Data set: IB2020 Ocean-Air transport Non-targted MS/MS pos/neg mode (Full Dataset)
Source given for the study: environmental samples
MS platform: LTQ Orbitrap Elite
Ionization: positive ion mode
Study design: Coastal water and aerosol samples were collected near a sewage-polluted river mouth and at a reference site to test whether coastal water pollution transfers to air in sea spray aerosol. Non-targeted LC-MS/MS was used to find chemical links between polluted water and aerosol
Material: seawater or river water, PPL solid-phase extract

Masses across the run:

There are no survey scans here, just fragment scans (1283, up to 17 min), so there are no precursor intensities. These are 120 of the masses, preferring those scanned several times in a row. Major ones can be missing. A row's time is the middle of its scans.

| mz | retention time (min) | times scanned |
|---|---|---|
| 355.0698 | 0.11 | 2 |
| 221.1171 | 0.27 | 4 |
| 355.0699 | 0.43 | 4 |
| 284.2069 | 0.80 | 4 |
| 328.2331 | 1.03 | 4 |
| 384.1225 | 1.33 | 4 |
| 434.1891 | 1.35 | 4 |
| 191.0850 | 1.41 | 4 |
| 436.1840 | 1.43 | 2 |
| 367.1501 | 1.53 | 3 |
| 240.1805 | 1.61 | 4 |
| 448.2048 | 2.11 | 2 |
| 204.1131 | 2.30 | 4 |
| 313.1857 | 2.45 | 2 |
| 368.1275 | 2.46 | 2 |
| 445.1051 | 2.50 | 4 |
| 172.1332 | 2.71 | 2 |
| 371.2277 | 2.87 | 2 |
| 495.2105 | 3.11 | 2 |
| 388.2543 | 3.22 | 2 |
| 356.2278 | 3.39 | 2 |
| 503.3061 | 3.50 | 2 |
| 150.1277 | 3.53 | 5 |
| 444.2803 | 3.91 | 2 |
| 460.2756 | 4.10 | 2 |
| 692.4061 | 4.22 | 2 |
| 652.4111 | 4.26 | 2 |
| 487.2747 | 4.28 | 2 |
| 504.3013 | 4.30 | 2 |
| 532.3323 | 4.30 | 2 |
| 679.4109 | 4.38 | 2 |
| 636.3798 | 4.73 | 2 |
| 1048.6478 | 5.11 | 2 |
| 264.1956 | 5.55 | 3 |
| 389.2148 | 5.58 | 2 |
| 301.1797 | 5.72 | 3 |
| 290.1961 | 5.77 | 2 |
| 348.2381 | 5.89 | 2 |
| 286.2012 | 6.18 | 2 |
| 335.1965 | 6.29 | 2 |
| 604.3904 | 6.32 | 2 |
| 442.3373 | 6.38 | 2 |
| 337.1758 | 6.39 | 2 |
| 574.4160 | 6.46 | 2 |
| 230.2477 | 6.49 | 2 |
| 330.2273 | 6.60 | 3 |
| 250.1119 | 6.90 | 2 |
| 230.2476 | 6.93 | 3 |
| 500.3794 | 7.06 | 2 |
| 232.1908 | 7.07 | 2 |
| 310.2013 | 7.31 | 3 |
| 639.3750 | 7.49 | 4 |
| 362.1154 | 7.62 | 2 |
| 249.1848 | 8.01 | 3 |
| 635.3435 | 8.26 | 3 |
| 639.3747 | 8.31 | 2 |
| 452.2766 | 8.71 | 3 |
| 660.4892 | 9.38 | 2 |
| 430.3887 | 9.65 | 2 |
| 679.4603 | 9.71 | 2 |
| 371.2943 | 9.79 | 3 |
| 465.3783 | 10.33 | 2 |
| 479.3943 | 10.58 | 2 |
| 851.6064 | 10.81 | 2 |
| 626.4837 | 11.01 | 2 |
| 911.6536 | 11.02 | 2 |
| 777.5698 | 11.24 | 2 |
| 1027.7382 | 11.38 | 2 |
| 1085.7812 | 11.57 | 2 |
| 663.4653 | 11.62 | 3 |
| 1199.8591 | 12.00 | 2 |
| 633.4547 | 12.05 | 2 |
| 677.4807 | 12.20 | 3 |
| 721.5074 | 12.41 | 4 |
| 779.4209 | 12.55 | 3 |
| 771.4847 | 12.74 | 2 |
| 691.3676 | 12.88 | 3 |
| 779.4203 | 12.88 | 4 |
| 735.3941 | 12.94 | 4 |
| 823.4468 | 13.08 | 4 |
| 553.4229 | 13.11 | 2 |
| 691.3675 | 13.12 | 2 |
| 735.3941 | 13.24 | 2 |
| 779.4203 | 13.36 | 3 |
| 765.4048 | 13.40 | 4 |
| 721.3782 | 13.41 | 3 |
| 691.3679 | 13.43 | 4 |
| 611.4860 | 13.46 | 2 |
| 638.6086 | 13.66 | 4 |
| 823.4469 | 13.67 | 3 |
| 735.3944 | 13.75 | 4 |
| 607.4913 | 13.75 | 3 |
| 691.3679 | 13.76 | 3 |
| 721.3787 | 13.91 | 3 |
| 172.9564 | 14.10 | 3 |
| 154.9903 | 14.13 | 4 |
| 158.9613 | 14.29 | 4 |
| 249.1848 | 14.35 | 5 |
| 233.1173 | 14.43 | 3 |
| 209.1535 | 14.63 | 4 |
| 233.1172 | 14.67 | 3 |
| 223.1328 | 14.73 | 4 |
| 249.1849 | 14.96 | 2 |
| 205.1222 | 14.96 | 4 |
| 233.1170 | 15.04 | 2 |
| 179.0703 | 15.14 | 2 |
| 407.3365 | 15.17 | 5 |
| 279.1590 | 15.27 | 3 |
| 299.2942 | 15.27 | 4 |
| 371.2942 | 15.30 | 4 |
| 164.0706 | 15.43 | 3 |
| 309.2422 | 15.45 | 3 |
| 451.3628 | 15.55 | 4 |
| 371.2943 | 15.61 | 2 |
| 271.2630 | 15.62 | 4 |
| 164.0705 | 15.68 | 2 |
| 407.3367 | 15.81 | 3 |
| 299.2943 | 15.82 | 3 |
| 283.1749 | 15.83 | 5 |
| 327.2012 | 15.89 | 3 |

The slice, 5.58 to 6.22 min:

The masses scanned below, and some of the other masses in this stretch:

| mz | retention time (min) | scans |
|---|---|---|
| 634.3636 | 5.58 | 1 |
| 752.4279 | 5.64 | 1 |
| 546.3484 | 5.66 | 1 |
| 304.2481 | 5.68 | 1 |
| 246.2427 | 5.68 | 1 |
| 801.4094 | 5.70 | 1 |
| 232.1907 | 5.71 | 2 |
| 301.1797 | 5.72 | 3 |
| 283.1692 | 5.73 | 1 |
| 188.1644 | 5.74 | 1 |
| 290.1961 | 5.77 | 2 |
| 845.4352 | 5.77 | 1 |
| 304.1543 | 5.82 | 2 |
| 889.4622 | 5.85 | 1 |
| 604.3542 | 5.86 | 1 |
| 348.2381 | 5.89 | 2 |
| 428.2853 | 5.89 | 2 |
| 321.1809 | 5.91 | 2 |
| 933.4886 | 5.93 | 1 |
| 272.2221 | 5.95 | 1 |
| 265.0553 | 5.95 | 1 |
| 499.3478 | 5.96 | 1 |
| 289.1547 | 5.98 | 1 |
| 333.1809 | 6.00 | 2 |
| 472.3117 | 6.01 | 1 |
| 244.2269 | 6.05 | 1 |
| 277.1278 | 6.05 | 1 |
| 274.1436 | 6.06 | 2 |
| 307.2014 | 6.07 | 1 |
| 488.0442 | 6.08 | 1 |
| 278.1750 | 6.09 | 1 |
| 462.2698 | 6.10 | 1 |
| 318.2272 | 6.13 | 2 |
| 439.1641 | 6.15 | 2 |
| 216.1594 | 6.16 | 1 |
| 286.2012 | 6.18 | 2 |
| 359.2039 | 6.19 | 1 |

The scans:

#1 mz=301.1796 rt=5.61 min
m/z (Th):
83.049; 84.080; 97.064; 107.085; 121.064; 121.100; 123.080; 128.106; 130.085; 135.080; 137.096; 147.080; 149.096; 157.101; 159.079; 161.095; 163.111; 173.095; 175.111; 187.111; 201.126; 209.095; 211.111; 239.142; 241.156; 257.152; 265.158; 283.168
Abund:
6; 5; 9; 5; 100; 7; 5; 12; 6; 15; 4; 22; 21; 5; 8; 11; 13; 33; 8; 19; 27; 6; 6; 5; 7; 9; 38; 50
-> C19H25O3+; most likely C19H24O3 as [M+H]+. No structure assigned. Likely class: Steroids and steroid derivatives.
Assigned peaks: 283.168 C19H23O2+ (H2O lost) | 265.158 C19H21O+ (2 H2O lost) | 257.152 C17H21O2+ (C2H4O lost) | 239.142 C17H19O+ (C2H6O2 lost) | 211.111 C15H15O+ (C4H10O2 lost) | 201.126 C14H17O+ (C5H8O2 lost) | 187.111 C13H15O+ (C6H10O2 lost) | 175.111 C12H15O+ (C7H10O2 lost) | 173.095 C12H13O+ (C7H12O2 lost) | 163.111 C11H15O+ (C8H10O2 lost) | 161.095 C11H13O+ (C8H12O2 lost) | 159.079 C11H11O+ (C8H14O2 lost) | 157.101 C12H13+ (C7H12O3 lost) | 149.096 C10H13O+ (C9H12O2 lost) | 147.080 C10H11O+ (C9H14O2 lost) | 137.096 C9H13O+ (C10H12O2 lost) | 135.080 C9H11O+ (C10H14O2 lost) | 123.080 C8H11O+ (C11H14O2 lost) | 121.100 C9H13+ (C10H12O3 lost) | 121.064 C8H9O+ (C11H16O2 lost) | 107.085 C8H11+ (C11H14O3 lost) | 97.064 C6H9O+ | 83.049 C5H7O+
Chance of each structure for C19H24O3 [M+H]+: CC12C=CC(=O)C=C1CCC1C2C(O)CC2(C)C(=O)CCC12 (14%) | CC12C=CC(=O)CC1=CC(O)C1C2CCC2(C)C(=O)CCC12 (4%) | CC12C=CC(=O)C=C1CCC1C2CC(O)C2(C)C(=O)CCC12 (3%) | 14-Hydroxyandrosta-1,4-diene-3,17-dione, CC12C=CC(=O)C=C1CCC1C2CCC2(C)C(=O)CCC12O (3%) | not listed (76%)

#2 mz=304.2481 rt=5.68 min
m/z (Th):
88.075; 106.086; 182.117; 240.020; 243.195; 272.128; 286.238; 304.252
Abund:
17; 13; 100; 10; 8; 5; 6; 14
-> Best ion formula, uncertain: C16H34NO4+.

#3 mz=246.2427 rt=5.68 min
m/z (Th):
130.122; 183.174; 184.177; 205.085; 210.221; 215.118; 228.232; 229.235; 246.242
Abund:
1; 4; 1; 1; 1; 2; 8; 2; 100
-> C14H32NO2+; most likely C14H31NO2 as [M+H]+. No structure assigned.
Assigned peaks: 246.242 C14H32NO2+ precursor | 228.232 C14H30NO+ (H2O lost) | 210.221 C14H28N+ (2 H2O lost) | 183.174 C12H23O+ | 130.122 C7H16NO+ (C7H16O lost)

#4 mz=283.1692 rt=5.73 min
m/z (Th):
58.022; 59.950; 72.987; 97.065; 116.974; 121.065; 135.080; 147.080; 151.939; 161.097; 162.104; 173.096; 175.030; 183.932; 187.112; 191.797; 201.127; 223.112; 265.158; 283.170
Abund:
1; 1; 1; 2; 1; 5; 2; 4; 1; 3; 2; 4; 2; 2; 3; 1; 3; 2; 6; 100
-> Elutes with scan 1, and together they fit one molecule, C19H24O3, as [M+H]+ there and [M+H-H2O]+ here. From this scan alone: Losses from the precursor: H2O to 265.158. By mass alone: 135.080 C9H11O+, 97.065 C6H9O+. No confident formula. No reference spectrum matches.

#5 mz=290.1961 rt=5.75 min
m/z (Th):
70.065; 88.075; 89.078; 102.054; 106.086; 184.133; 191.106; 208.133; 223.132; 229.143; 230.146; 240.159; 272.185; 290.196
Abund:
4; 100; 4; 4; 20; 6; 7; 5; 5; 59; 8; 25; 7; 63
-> C14H28NO5+; most likely C14H27NO5 as [M+H]+. No structure assigned.
Assigned peaks: 290.196 C14H28NO5+ precursor | 272.185 C14H26NO4+ (H2O lost) | 240.159 C13H22NO3+ | 229.143 C12H21O4+ (C2H7NO lost) | 223.132 C13H19O3+ | 208.133 C12H18NO2+ | 191.106 C12H15O2+ | 184.133 C10H18NO2+ (C4H10O3 lost) | 106.086 C4H12NO2+ (C10H16O3 lost) | 102.054 C4H8NO2+ (C10H20O3 lost) | 88.075 C4H10NO+ | 70.065 C4H8N+
Chance of each structure for C14H27NO5 [M+H]+: O=C(O)CCCCCCCCC(=O)OCCNCCO (in silico) (11%) | not listed (89%)

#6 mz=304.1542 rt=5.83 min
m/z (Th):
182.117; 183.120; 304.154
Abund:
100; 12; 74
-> Neutral formula C17H21NO4 ([M+H]+); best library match Cocaine, SMILES C1C(OC(=O)c2ccccc2)C(C(=O)OC)C2CCC1N2C. Compound class: Benzenoids > Benzene and substituted derivatives.
Assigned peaks: 304.154 C17H22NO4+ precursor | 182.117 C10H16NO2+ (*C1CC2CCC(C1C(=O)OC)N2C)

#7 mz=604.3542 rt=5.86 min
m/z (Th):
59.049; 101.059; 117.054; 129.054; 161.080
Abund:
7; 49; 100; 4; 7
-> C26H54NO14+; most likely C26H50O14 as [M+NH4]+. No structure assigned.
Assigned peaks: 161.080 C7H13O4+ | 129.054 C6H9O3+ | 117.054 C5H9O3+ | 101.059 C5H9O2+ | 59.049 C3H7O+
Chance of each structure for C26H50O14 [M+NH4]+: COC(=O)CCOCCOCCOCCOCCOCCOCCOCCOCCOCCOCCC(=O)OC (12%) | CCOC(=O)CCOCCOCCOCCOCCOCCOCCOCCOCCOCCOCC(=O)OC (9%) | COC(=O)COCCOCCOCCOCCOCCOCCOCCOCCOCCOCCOCC1CO1 (in silico) (3%) | not listed (76%)

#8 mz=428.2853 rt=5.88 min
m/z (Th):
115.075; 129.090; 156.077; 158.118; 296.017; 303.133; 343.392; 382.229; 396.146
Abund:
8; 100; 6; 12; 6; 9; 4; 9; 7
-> C19H42NO9+; most likely C19H38O9 as [M+NH4]+. No structure assigned. A better scan would help confirm this.
Assigned peaks: 158.118 C8H16NO2+ | 129.090 C7H13O2+ | 115.075 C6H11O2+
Chance of each structure for C19H38O9 [M+NH4]+: CCCCC(=O)OCCOCCOCCOCCOCCOCCOCCO (12%) | not listed (88%)

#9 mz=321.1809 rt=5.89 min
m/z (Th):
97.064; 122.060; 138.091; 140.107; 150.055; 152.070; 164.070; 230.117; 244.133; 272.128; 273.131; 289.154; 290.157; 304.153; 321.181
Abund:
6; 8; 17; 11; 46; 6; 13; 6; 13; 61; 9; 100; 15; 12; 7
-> C17H25N2O4+; most likely C17H24N2O4 as [M+H]+. No structure assigned.
Assigned peaks: 321.181 C17H25N2O4+ precursor | 304.153 C17H22NO4+ (NH3 lost) | 289.154 C16H21N2O3+ (CH4O lost) | 272.128 C16H18NO3+ | 244.133 C15H18NO2+ (C2H7NO2 lost) | 230.117 C14H16NO2+ (C3H9NO2 lost) | 164.070 C9H10NO2+ (C8H15NO2 lost) | 152.070 C8H10NO2+ (C9H15NO2 lost) | 150.055 C8H8NO2+ (C9H17NO2 lost) | 140.107 C8H14NO+ (C9H11NO3 lost) | 138.091 C8H12NO+ (C9H13NO3 lost) | 122.060 C7H8NO+ (C10H17NO3 lost) | 97.064 C6H9O+

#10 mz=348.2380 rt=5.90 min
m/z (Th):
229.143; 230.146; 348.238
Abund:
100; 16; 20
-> Best ion formula, uncertain: C17H34NO6+.
Assigned peaks: 348.238 C17H34NO6+ precursor | 229.143 C12H21O4+ (C5H13NO2 lost)

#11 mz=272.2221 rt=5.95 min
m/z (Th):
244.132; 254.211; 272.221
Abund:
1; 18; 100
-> Ion formula C15H30NO3+; adduct and structure open.
Assigned peaks: 272.221 C15H30NO3+ precursor | 254.211 C15H28NO2+ (H2O lost)

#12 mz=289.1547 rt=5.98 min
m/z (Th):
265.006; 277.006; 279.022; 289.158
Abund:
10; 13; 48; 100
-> Ion formula C16H21N2O3+; adduct and structure open. A better scan would help confirm this.

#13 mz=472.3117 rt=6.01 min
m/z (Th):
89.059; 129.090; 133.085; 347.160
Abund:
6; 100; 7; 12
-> C21H46NO10+; most likely C21H42O10 as [M+NH4]+. No structure assigned.
Assigned peaks: 133.085 C6H13O3+ | 129.090 C7H13O2+ | 89.059 C4H9O2+

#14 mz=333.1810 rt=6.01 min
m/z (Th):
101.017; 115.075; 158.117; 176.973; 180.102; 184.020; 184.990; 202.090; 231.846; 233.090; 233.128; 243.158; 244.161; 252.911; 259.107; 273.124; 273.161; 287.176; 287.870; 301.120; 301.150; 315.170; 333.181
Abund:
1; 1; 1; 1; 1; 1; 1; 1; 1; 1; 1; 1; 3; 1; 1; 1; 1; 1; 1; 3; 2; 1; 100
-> Ion formula C18H25N2O4+; adduct and structure open. A better scan would help confirm this.

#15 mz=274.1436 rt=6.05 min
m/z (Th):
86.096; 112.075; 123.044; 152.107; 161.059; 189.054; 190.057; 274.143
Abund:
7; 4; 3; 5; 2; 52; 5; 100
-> [M+H]+ of C16H19NO3; best candidate, uncertain: O=C(C=CC=Cc1ccc(O)c(O)c1)N1CCCCC1.
Assigned peaks: 274.143 C16H20NO3+ precursor | 189.054 C11H9O3+ (C5H11N lost) | 161.059 C10H9O2+ (C6H11NO lost) | 152.107 C9H14NO+ (C7H6O2 lost) | 123.044 C7H7O2+ (C9H13NO lost) | 112.075 C6H10NO+ (C10H10O2 lost) | 86.096 C5H12N+ (C11H8O3 lost)
Chance of each structure for C16H19NO3 [M+H]+: O=C(C=CC=Cc1ccc(O)c(O)c1)N1CCCCC1 (66%) | not listed (34%)

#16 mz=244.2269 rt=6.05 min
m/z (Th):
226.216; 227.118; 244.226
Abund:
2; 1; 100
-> Ion formula C14H30NO2+; adduct and structure open. A better scan would help confirm this.
Assigned peaks: 244.226 C14H30NO2+ precursor | 226.216 C14H28NO+ (H2O lost)

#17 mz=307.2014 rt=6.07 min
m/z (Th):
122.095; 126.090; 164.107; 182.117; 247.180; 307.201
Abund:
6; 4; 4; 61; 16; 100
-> C17H27N2O3+; most likely C17H26N2O3 as [M+H]+. No structure assigned.
Assigned peaks: 307.201 C17H27N2O3+ precursor | 247.180 C15H23N2O+ (C2H4O2 lost) | 182.117 C10H16NO2+ (C7H11NO lost) | 164.107 C10H14NO+ (C7H13NO2 lost) | 126.090 C7H12NO+ (C10H15NO2 lost) | 122.095 C8H12N+ (C9H15NO3 lost)

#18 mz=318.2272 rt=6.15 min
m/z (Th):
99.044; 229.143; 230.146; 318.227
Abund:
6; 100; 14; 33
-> Ion formula C16H32NO5+; adduct and structure open. A better scan would help confirm this.
Assigned peaks: 318.227 C16H32NO5+ precursor | 229.143 C12H21O4+ (C4H11NO lost) | 99.044 C5H7O2+

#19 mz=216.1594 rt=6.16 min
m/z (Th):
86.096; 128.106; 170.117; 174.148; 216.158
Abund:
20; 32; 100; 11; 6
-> C11H21NO3, seen as [M+H]+; assigned to Ethyl 3-(N-butylacetamido)propionate, CCCCN(CCC(=O)OCC)C(C)=O. Likely class: Carboxylic acids and derivatives.
Assigned peaks: 216.158 C11H22NO3+ precursor | 174.148 C9H20NO2+ (C2H2O lost) | 170.117 C9H16NO2+ (C2H6O lost) | 128.106 C7H14NO+ (*CN(CCCC)C(C)=O) | 86.096 C5H12N+ (C6H10O3 lost)
Chance of each structure for C11H21NO3 [M+H]+: Ethyl 3-(N-butylacetamido)propionate, CCCCN(CCC(=O)OCC)C(C)=O (95%) | not listed (5%)

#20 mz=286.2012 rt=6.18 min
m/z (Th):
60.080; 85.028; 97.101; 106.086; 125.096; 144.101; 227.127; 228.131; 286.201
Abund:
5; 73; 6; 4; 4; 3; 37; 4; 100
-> Ion formula C15H28NO4+; adduct and structure open. Likely class: Fatty Acyls.
Assigned peaks: 286.201 C15H28NO4+ precursor | 227.127 C12H19O4+ (C3H9N lost) | 144.101 C7H14NO2+ (C8H14O2 lost) | 125.096 C8H13O+ (C7H15NO3 lost) | 106.086 C4H12NO2+ (C11H16O2 lost) | 97.101 C7H13+ (C8H15NO4 lost) | 85.028 C4H5O2+ | 60.080 C3H10N+

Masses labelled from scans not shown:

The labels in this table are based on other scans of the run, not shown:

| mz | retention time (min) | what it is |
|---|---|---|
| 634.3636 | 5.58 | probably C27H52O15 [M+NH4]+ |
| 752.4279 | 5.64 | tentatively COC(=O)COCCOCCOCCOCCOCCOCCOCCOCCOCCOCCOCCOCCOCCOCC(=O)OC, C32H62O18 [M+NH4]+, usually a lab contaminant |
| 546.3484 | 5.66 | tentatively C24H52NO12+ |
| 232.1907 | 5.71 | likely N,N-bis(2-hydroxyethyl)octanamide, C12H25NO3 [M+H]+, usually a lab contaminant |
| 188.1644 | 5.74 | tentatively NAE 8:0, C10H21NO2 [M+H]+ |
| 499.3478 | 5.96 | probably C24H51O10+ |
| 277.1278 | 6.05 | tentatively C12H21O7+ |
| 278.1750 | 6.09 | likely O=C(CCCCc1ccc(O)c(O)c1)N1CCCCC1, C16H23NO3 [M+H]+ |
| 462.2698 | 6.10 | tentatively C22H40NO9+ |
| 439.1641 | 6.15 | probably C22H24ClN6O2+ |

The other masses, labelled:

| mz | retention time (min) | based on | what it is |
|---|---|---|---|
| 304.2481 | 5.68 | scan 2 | tentatively C16H34NO4+ |
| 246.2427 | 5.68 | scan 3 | probably C14H31NO2 [M+H]+ |
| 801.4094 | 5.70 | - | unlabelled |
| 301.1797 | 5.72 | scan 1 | probably C19H24O3 [M+H]+ |
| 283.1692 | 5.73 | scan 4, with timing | probably [M+H-H2O]+ of the molecule that gives 301.1797 (C19H24O3) |
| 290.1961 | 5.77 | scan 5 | probably C14H27NO5 [M+H]+ |
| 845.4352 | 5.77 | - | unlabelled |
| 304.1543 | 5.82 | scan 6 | putatively Cocaine, C17H21NO4 [M+H]+ |
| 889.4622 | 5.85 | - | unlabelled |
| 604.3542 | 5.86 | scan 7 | probably C26H50O14 [M+NH4]+ |
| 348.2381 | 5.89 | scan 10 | tentatively C17H34NO6+ |
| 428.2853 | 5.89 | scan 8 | probably C19H38O9 [M+NH4]+ |
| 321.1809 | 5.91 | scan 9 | probably C17H24N2O4 [M+H]+ |
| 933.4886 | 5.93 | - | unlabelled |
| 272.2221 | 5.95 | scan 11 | C15H30NO3+ |
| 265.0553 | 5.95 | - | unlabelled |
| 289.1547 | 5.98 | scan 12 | probably C16H21N2O3+ |
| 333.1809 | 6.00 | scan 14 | probably C18H25N2O4+ |
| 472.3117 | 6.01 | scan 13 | probably C21H42O10 [M+NH4]+ |
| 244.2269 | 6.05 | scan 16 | probably C14H30NO2+ |
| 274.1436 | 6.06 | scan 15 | tentatively O=C(C=CC=Cc1ccc(O)c(O)c1)N1CCCCC1, C16H19NO3 [M+H]+ |
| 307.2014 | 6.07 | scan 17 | probably C17H26N2O3 [M+H]+ |
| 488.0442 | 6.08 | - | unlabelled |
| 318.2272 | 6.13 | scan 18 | probably C16H32NO5+ |
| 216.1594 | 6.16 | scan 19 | Ethyl 3-(N-butylacetamido)propionate, C11H21NO3 [M+H]+ |
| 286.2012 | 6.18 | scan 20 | C15H28NO4+ |
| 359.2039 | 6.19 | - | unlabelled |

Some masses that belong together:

- At 5.72 min, 2 masses probably come from one molecule, C19H24O3: 301.1797 [M+H]+ and 283.1692 [M+H-H2O]+.